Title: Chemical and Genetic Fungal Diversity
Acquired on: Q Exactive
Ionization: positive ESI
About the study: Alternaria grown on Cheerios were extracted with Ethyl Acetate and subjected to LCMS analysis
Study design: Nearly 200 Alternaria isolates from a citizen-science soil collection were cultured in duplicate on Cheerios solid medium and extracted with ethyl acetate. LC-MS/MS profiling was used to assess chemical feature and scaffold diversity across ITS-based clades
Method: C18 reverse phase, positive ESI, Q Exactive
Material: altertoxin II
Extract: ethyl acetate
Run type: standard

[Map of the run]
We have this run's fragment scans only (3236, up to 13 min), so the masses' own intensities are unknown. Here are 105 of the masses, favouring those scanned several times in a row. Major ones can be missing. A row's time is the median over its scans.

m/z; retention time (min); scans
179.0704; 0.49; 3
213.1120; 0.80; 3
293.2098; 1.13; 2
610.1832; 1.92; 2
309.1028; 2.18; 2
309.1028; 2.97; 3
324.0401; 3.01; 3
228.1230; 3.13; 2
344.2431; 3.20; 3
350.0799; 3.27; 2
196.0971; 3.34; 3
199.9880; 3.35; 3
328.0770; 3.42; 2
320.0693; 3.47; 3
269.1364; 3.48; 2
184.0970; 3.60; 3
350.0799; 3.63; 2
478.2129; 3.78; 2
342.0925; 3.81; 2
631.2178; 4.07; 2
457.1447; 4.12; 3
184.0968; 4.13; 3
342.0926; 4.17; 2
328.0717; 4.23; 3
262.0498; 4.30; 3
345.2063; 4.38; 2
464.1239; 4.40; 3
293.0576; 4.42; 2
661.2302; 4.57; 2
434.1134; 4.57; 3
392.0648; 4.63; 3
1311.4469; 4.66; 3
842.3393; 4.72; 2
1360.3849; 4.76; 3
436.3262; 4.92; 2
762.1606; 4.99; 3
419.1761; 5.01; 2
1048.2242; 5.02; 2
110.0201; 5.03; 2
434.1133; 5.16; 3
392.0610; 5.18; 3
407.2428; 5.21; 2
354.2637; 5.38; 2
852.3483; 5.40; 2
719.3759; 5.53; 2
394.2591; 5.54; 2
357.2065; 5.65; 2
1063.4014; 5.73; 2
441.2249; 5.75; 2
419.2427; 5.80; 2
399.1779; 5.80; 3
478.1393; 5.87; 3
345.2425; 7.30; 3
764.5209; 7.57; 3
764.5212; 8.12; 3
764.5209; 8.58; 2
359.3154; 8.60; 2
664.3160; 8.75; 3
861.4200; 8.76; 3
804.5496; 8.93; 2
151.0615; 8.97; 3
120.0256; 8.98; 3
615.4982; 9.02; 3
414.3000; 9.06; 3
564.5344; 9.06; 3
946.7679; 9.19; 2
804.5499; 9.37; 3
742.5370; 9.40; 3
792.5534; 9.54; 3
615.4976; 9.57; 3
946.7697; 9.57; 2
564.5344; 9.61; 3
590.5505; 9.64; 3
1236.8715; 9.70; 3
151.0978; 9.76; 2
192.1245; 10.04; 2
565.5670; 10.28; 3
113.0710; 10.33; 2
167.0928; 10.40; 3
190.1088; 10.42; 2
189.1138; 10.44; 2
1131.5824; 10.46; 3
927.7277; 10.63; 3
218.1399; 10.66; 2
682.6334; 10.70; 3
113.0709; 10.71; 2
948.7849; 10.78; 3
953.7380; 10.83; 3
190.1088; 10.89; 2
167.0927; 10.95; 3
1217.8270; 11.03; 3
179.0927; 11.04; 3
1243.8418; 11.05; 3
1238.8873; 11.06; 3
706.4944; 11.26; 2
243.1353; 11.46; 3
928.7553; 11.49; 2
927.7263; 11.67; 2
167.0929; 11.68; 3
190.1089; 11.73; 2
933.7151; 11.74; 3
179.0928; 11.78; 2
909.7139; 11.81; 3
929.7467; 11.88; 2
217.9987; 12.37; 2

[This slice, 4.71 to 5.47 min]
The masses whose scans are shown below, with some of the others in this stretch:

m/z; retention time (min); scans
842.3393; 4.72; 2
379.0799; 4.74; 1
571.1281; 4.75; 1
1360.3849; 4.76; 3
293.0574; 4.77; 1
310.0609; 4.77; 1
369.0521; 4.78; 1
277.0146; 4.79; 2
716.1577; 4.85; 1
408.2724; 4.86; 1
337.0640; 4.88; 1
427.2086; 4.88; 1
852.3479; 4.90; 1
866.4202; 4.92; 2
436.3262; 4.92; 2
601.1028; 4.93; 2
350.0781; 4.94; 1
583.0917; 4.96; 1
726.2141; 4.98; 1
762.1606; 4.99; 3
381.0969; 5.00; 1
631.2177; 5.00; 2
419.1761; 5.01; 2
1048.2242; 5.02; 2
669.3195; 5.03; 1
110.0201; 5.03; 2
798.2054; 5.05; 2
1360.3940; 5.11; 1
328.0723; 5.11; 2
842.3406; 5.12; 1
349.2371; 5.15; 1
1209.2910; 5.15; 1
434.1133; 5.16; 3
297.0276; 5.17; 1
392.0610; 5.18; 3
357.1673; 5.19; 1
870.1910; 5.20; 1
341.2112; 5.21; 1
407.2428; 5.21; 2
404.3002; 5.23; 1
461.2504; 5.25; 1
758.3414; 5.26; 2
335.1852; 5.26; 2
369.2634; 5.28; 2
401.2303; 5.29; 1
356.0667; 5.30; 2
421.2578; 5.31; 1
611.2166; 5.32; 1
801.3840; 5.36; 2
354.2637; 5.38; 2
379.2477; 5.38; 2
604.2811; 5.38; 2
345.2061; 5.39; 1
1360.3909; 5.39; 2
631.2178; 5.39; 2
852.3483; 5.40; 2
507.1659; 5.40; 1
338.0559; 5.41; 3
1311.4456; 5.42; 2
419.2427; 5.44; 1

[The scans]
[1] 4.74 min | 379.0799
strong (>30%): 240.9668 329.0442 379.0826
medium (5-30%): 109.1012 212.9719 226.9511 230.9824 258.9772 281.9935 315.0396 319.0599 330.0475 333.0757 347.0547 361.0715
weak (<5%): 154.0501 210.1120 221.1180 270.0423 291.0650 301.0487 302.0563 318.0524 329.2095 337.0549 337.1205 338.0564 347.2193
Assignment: Ion formula probably C21H15O7+. This scan alone may not settle the call. Confidence 0.75.
Annotated peaks: m/z 291.0650 C18H11O4+ loss of C3H4O3 | m/z 319.0599 C19H11O5+ loss of C2H4O2 | m/z 333.0757 C20H13O5+ loss of CH2O2 | m/z 347.0547 C20H11O6+ loss of CH4O | m/z 361.0715 C21H13O6+ loss of H2O | m/z 379.0826 C21H15O7+ (precursor)

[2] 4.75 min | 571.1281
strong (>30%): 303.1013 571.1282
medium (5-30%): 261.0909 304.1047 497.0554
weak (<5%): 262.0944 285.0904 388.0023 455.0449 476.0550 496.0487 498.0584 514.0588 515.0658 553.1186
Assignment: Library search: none. Formula candidates: C29H23N4O7S+ 0.22.

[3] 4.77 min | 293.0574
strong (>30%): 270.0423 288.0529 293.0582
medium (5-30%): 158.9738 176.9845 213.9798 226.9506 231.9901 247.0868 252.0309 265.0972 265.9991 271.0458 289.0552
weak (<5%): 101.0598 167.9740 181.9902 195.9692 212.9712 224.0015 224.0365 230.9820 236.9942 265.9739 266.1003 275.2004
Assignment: Probably not a sample metabolite as such: iron adduct ion, FeC12H17N2O3+. Confidence 0.58.

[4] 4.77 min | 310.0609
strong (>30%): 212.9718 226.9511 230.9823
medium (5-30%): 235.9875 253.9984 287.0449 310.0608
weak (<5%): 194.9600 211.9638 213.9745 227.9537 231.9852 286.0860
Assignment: Likely inorganic or metal-containing ion. Confidence 0.80.

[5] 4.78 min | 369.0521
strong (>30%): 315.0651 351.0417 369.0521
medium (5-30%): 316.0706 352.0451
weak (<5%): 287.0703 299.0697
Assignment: Ion C20H14ClO5+, likely [M+H]+ of C20H13ClO5; structure open. Confidence 0.78.
Chance of each structure for C20H13ClO5 [M+H]+: Altertromin B, O=C1C=Cc2c3c4c(c(O)ccc4c4ccc(O)c1c24)C(O)C(Cl)C3O, p=34% | not listed, p=66%
Annotated peaks: m/z 315.0651 C20H11O4+ | m/z 351.0417 C20H12ClO4+ loss of H2O | m/z 369.0521 C20H14ClO5+ (precursor)

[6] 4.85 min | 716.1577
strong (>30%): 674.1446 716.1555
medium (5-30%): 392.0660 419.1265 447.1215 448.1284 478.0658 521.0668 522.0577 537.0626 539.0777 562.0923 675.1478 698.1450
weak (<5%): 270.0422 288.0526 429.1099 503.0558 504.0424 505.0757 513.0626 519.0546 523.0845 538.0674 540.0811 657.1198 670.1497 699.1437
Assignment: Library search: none. Formula candidates: C28H34ClF3NO15+ 0.34; C31H30N3O17+ 0.14.

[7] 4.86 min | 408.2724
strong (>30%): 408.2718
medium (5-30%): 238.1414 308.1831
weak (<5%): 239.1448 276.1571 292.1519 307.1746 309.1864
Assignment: Ion formula probably C21H39NNaO5+. Another ion of the same compound would help confirm this. Confidence 0.55.
Annotated peaks: m/z 238.1414 C11H21NNaO3+ | m/z 276.1571 C14H23NNaO3+ | m/z 292.1519 C14H23NNaO4+ | m/z 308.1831 C15H27NNaO4+ | m/z 408.2718 C21H39NNaO5+ (precursor)

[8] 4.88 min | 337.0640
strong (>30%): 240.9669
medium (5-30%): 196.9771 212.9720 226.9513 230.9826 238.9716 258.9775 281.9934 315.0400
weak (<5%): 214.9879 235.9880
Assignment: Likely inorganic or metal-containing ion. Confidence 0.65.

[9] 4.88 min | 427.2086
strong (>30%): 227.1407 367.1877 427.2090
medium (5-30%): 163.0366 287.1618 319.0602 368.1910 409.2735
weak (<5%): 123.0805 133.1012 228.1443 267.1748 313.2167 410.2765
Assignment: [M+Na]+ of C23H32O6; a weak lead is CC(=O)OC1CC(=O)C2(C)C3CC4=C(OC(C)CC4=O)OC3(C)CCC2C1(C)C or something close to it. Confidence 0.52.
Annotated peaks: m/z 163.0366 C7H8NaO3+ | m/z 227.1407 C14H20NaO+ | m/z 287.1618 C16H24NaO3+ | m/z 367.1877 C21H28NaO4+ loss of C2H4O2 | m/z 427.2090 C23H32NaO6+ (precursor)

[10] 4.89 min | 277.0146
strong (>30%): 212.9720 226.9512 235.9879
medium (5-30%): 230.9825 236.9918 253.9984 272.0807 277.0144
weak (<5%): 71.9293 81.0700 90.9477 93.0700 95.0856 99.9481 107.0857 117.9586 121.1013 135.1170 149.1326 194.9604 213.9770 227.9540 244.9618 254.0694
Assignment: Likely inorganic or metal-containing ion. Confidence 0.80.

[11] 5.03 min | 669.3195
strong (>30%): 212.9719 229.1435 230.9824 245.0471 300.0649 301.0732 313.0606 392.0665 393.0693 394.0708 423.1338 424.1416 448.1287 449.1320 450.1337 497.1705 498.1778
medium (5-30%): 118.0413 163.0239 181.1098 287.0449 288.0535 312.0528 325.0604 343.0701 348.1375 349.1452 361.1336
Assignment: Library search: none. No confident formula.

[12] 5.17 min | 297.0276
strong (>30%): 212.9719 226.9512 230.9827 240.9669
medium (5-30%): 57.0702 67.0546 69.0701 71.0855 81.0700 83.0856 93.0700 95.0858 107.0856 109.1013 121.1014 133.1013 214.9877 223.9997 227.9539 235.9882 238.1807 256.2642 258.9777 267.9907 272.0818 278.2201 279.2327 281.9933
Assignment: Probably not a sample metabolite as such: iron adduct ion, FeC9H13N4O4+. Confidence 0.53.

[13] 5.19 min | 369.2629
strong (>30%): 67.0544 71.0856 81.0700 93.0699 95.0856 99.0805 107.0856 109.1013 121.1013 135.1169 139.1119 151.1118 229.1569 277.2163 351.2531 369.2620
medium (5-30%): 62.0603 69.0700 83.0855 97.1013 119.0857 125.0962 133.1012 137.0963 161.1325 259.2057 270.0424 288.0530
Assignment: Ion formula probably C21H37O5+. Confidence 0.83.
Annotated peaks: m/z 67.0544 C5H7+ | m/z 69.0700 C5H9+ | m/z 71.0856 C5H11+ | m/z 81.0700 C6H9+ | m/z 83.0855 C6H11+ | m/z 93.0699 C7H9+ | m/z 95.0856 C7H11+ | m/z 97.1013 C7H13+ | m/z 99.0805 C6H11O+ | m/z 107.0856 C8H11+ | m/z 109.1013 C8H13+ | m/z 119.0857 C9H11+ | m/z 121.1013 C9H13+ | m/z 125.0962 C8H13O+ | m/z 133.1012 C10H13+ | m/z 135.1169 C10H15+ | m/z 137.0963 C9H13O+ | m/z 139.1119 C9H15O+ | m/z 151.1118 C10H15O+ | m/z 161.1325 C12H17+ | m/z 259.2057 C18H27O+ | m/z 277.2163 C18H29O2+ loss of C3H8O3 | m/z 351.2531 C21H35O4+ loss of H2O | m/z 369.2620 C21H37O5+ (precursor)

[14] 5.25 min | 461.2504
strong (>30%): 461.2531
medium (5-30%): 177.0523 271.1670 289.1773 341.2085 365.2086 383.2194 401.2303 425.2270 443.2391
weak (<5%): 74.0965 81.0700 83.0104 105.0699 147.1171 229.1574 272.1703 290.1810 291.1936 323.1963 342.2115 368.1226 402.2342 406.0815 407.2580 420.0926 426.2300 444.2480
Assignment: Ion C24H38NaO7+, likely [M+Na]+ of C24H38O7; structure open. Confidence 0.97. Likely class: Prenol lipids.
Annotated peaks: m/z 83.0104 C2H4NaO2+ | m/z 105.0699 C8H9+ | m/z 147.1171 C11H15+ | m/z 177.0523 C8H10NaO3+ | m/z 271.1670 C16H24NaO2+ | m/z 289.1773 C16H26NaO3+ | m/z 291.1936 C16H28NaO3+ | m/z 341.2085 C20H30NaO3+ | m/z 383.2194 C22H32NaO4+ loss of C2H6O3 | m/z 401.2303 C22H34NaO5+ loss of C2H4O2 | m/z 443.2391 C24H36NaO6+ loss of H2O | m/z 461.2531 C24H38NaO7+ (precursor)

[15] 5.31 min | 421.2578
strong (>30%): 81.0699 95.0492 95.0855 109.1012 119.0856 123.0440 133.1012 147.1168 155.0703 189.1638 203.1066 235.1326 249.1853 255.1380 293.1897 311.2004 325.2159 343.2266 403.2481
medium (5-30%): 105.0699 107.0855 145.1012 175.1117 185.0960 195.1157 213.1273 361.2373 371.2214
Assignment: Ion formula probably C24H37O6+. Confidence 0.77.
Annotated peaks: m/z 81.0699 C6H9+ | m/z 95.0492 C6H7O+ | m/z 95.0855 C7H11+ | m/z 105.0699 C8H9+ | m/z 107.0855 C8H11+ | m/z 109.1012 C8H13+ | m/z 119.0856 C9H11+ | m/z 123.0440 C7H7O2+ | m/z 133.1012 C10H13+ | m/z 145.1012 C11H13+ | m/z 147.1168 C11H15+ | m/z 155.0703 C8H11O3+ | m/z 175.1117 C12H15O+ | m/z 185.0960 C13H13O+ | m/z 189.1638 C14H21+ | m/z 203.1066 C13H15O2+ | m/z 213.1273 C15H17O+ | m/z 235.1326 C14H19O3+ | m/z 249.1853 C16H25O2+ | m/z 293.1897 C21H25O+ | m/z 311.2004 C21H27O2+ | m/z 325.2159 C22H29O2+ | m/z 343.2266 C22H31O3+ loss of C2H6O3 | m/z 361.2373 C22H33O4+ loss of C2H4O2 | m/z 371.2214 C23H31O4+ | m/z 403.2481 C24H35O5+ loss of H2O

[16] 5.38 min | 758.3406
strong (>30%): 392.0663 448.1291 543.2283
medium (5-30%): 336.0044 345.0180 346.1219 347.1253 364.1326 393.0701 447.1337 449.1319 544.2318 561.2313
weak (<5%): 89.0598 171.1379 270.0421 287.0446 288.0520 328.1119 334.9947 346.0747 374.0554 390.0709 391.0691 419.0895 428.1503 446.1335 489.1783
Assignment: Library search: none. No confident formula.

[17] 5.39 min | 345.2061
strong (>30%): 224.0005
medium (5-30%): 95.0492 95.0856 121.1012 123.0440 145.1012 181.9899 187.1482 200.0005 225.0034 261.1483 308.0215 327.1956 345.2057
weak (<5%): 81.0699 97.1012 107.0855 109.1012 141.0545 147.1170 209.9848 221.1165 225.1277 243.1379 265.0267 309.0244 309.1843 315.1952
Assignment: Ion C21H29O4+, likely [M+H]+ of C21H28O4; structure open.

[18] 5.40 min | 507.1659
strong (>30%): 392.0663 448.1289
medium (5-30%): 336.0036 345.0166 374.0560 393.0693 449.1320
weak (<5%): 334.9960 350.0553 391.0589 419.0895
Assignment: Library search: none. No confident formula.

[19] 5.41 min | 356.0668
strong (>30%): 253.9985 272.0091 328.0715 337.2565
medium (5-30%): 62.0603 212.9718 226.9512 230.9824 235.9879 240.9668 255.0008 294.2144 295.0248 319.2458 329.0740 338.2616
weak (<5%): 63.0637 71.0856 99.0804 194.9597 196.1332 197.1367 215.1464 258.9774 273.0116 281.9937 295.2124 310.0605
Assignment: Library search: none. No confident formula. Mass differences fit CO to 328.0715. Small ions: 62.0603 C2H8NO+.

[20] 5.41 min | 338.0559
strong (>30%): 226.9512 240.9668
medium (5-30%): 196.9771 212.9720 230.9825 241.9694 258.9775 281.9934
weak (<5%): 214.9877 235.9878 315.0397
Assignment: Likely inorganic or metal-containing ion. Confidence 0.80.

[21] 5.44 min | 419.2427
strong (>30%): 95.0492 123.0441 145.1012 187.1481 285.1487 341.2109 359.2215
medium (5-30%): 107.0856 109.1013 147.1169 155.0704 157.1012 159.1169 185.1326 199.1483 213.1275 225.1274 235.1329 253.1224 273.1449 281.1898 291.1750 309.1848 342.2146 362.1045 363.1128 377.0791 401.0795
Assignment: Ion formula probably C24H35O6+. Confidence 0.63.
Annotated peaks: m/z 95.0492 C6H7O+ | m/z 107.0856 C8H11+ | m/z 109.1013 C8H13+ | m/z 123.0441 C7H7O2+ | m/z 145.1012 C11H13+ | m/z 147.1169 C11H15+ | m/z 155.0704 C8H11O3+ | m/z 157.1012 C12H13+ | m/z 159.1169 C12H15+ | m/z 185.1326 C14H17+ | m/z 187.1481 C14H19+ | m/z 199.1483 C15H19+ | m/z 213.1275 C15H17O+ | m/z 225.1274 C16H17O+ | m/z 235.1329 C14H19O3+ | m/z 281.1898 C20H25O+ | m/z 285.1487 C18H21O3+ | m/z 291.1750 C21H23O+ | m/z 309.1848 C21H25O2+ | m/z 341.2109 C22H29O3+ loss of C2H6O3 | m/z 359.2215 C22H31O4+ loss of C2H4O2

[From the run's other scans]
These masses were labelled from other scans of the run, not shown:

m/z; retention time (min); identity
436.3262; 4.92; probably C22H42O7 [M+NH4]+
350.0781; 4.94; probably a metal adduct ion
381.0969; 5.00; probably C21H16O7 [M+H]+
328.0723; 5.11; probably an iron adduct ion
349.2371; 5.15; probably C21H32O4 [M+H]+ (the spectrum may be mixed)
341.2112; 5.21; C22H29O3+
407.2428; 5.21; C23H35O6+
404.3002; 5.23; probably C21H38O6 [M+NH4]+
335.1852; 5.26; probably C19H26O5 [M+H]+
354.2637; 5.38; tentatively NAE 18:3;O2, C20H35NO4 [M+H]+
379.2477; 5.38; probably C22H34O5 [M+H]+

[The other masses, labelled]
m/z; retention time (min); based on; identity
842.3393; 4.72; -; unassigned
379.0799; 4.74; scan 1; tentatively C21H15O7+
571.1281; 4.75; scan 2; unassigned
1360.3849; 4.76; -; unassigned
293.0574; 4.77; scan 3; probably an iron adduct ion
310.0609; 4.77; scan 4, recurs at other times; probably an inorganic or metal-containing ion (perhaps background, or a peak's tail)
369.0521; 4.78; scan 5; probably C20H13ClO5 [M+H]+
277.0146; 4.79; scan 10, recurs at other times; probably an inorganic or metal-containing ion (perhaps background, or a peak's tail)
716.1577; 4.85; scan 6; unassigned
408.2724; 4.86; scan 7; tentatively C21H39NNaO5+
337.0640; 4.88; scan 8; probably an inorganic or metal-containing ion
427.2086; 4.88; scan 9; tentatively CC(=O)OC1CC(=O)C2(C)C3CC4=C(OC(C)CC4=O)OC3(C)CCC2C1(C)C or an isomer, C23H32O6 [M+Na]+
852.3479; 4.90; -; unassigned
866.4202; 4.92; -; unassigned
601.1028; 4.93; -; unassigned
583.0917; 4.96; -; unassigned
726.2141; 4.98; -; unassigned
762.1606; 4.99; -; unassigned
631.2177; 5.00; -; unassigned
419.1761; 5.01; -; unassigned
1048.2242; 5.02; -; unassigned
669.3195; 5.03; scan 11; unassigned
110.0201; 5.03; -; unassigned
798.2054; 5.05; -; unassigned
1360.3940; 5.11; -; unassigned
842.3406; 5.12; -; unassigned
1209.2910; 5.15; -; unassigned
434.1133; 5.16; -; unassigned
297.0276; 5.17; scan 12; probably an iron adduct ion
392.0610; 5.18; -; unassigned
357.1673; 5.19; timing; probably [M+Na]+ of the molecule that gives 335.1852 (C19H26O5)
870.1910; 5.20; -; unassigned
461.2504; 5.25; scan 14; probably C24H38O7 [M+Na]+
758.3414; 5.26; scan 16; unassigned
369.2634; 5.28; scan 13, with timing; probably [M+H-H2O]+ of the molecule that gives 404.3002 (C21H38O6)
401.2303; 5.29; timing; probably [M+Na]+ of the molecule that gives 379.2477 (C22H34O5)
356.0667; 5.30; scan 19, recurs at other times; unassigned (perhaps background, or a peak's tail)
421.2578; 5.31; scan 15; tentatively C24H37O6+
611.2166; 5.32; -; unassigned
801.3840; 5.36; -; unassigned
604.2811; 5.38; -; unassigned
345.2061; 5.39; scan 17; probably C21H28O4 [M+H]+
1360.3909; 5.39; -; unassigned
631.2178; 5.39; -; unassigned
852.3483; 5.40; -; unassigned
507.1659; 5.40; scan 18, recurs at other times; unassigned (perhaps background, or a peak's tail)
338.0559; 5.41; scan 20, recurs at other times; probably an inorganic or metal-containing ion (perhaps background, or a peak's tail)
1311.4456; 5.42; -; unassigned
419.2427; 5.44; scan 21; tentatively C24H35O6+

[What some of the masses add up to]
- At 5.23 min, 2 masses probably come from one molecule, C21H38O6: 404.3002 [M+NH4]+ and 369.2634 [M+H-H2O]+.
- At 5.26 min, 2 masses probably come from one molecule, C19H26O5: 335.1852 [M+H]+ and 357.1673 [M+Na]+.
- At 5.38 min, 2 masses probably come from one molecule, C22H34O5: 379.2477 [M+H]+ and 401.2303 [M+Na]+.